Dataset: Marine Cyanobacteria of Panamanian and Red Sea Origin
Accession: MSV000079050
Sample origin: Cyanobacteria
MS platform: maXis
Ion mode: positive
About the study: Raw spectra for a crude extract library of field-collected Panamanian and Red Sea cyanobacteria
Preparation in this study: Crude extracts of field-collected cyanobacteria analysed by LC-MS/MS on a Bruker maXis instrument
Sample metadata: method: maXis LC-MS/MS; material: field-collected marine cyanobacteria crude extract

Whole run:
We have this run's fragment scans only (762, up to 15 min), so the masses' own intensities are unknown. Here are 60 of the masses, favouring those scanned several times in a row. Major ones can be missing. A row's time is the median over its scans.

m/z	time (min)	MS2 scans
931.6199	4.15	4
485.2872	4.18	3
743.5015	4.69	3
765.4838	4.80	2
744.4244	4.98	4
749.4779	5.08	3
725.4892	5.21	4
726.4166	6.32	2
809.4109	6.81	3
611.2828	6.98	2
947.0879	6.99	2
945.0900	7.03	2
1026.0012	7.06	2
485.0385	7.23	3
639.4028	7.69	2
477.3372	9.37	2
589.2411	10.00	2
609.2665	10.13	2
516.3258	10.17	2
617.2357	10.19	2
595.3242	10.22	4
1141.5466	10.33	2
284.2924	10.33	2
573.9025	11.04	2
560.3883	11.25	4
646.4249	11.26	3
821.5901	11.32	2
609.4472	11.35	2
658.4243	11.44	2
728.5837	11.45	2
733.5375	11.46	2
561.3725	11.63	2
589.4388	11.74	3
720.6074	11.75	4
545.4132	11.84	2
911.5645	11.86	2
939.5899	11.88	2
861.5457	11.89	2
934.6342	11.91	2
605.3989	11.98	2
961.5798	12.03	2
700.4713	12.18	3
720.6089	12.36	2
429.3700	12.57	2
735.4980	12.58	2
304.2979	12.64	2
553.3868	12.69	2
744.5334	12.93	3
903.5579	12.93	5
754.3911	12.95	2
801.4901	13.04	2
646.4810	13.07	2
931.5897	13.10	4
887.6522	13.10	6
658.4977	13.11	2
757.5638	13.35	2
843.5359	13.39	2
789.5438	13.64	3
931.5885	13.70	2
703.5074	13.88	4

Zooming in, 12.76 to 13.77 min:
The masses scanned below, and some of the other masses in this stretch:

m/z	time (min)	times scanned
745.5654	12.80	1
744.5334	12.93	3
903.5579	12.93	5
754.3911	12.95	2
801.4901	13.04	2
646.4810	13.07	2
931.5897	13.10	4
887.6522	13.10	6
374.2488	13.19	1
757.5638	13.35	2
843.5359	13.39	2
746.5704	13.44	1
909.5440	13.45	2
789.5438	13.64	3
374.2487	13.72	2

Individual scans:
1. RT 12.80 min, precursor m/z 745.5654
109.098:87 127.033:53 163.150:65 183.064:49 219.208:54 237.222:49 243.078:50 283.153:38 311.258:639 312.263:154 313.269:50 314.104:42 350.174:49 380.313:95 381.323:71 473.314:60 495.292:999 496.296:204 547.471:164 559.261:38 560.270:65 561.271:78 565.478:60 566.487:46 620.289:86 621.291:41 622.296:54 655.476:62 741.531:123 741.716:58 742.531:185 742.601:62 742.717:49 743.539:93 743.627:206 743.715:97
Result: Ion formula probably C41H79NO8P+. The selected precursor is its M+1 isotope peak. Confidence 0.65.

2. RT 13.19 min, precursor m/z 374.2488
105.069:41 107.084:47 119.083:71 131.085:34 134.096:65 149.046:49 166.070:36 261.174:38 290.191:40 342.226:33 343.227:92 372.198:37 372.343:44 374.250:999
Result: Ion formula probably C23H36NOS+.

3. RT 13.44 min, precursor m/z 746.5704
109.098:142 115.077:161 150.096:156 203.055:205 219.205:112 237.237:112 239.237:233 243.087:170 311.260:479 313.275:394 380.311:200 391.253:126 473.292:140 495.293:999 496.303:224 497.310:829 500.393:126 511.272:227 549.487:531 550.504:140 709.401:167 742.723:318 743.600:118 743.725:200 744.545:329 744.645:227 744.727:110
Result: Ion formula probably C41H81NO8P+. Confidence 0.75. Likely class: Glycerophospholipids.
Peak assignments:
m/z 550.504 C38H64NO+
m/z 549.487 C35H65O4+ loss of C6H16NO4P
m/z 496.303 C23H47NO8P+
m/z 313.275 C19H37O3+
m/z 311.260 C19H35O3+
m/z 239.237 C16H31O+

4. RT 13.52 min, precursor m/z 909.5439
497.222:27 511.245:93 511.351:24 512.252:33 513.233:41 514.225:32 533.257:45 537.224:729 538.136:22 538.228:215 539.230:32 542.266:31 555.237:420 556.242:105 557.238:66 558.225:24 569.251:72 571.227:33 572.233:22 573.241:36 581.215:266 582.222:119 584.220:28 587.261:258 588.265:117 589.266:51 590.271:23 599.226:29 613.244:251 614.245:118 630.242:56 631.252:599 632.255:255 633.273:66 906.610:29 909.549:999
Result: Ion formula probably C55H74N4NaO6+. Confidence 0.58.
Peak assignments:
m/z 909.549 precursor
m/z 613.244 C35H34N4NaO5+
m/z 582.222 C36H33NNaO5+
m/z 581.215 C34H30N4NaO4+

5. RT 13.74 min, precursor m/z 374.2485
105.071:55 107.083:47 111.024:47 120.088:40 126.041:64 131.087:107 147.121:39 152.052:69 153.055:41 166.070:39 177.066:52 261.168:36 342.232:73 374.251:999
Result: [M+H]+ of C23H35NOS; best candidate, uncertain: Curacin A, C=CCC(CCC(C)=CC=CCCC=CC1CSC(C2CC2C)=N1)OC. Confidence 0.59.
Candidates for C23H35NOS [M+H]+, with the chance of each:
Curacin A, C=CCC(CCC(C)=CC=CCCC=CC1CSC(C2CC2C)=N1)OC, p=59%
something else, p=41%
Peak assignments:
m/z 374.251 precursor
m/z 261.168 C17H25S+ loss of C6H11NO
m/z 166.070 C9H12NS+
m/z 152.052 C8H10NS+
m/z 147.121 C8H19S+
m/z 131.087 C10H11+
m/z 105.071 C8H9+

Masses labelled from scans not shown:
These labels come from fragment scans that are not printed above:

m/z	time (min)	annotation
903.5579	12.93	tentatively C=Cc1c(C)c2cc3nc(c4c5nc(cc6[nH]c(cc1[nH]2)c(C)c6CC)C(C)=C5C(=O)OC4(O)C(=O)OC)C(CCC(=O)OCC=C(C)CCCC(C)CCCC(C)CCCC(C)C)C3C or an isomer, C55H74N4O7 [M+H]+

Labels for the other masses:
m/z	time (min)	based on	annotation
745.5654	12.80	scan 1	perhaps an isotope peak of C41H79NO8P+
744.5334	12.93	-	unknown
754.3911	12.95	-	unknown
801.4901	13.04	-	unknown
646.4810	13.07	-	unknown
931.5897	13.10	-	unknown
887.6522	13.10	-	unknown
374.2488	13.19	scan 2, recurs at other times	tentatively C23H36NOS+ (perhaps background, or a peak's tail)
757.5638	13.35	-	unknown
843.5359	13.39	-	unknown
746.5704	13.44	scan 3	tentatively C41H81NO8P+
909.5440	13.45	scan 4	tentatively C55H74N4NaO6+
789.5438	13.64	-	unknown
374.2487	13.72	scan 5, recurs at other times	tentatively Curacin A, C23H35NOS [M+H]+ (perhaps background, or a peak's tail)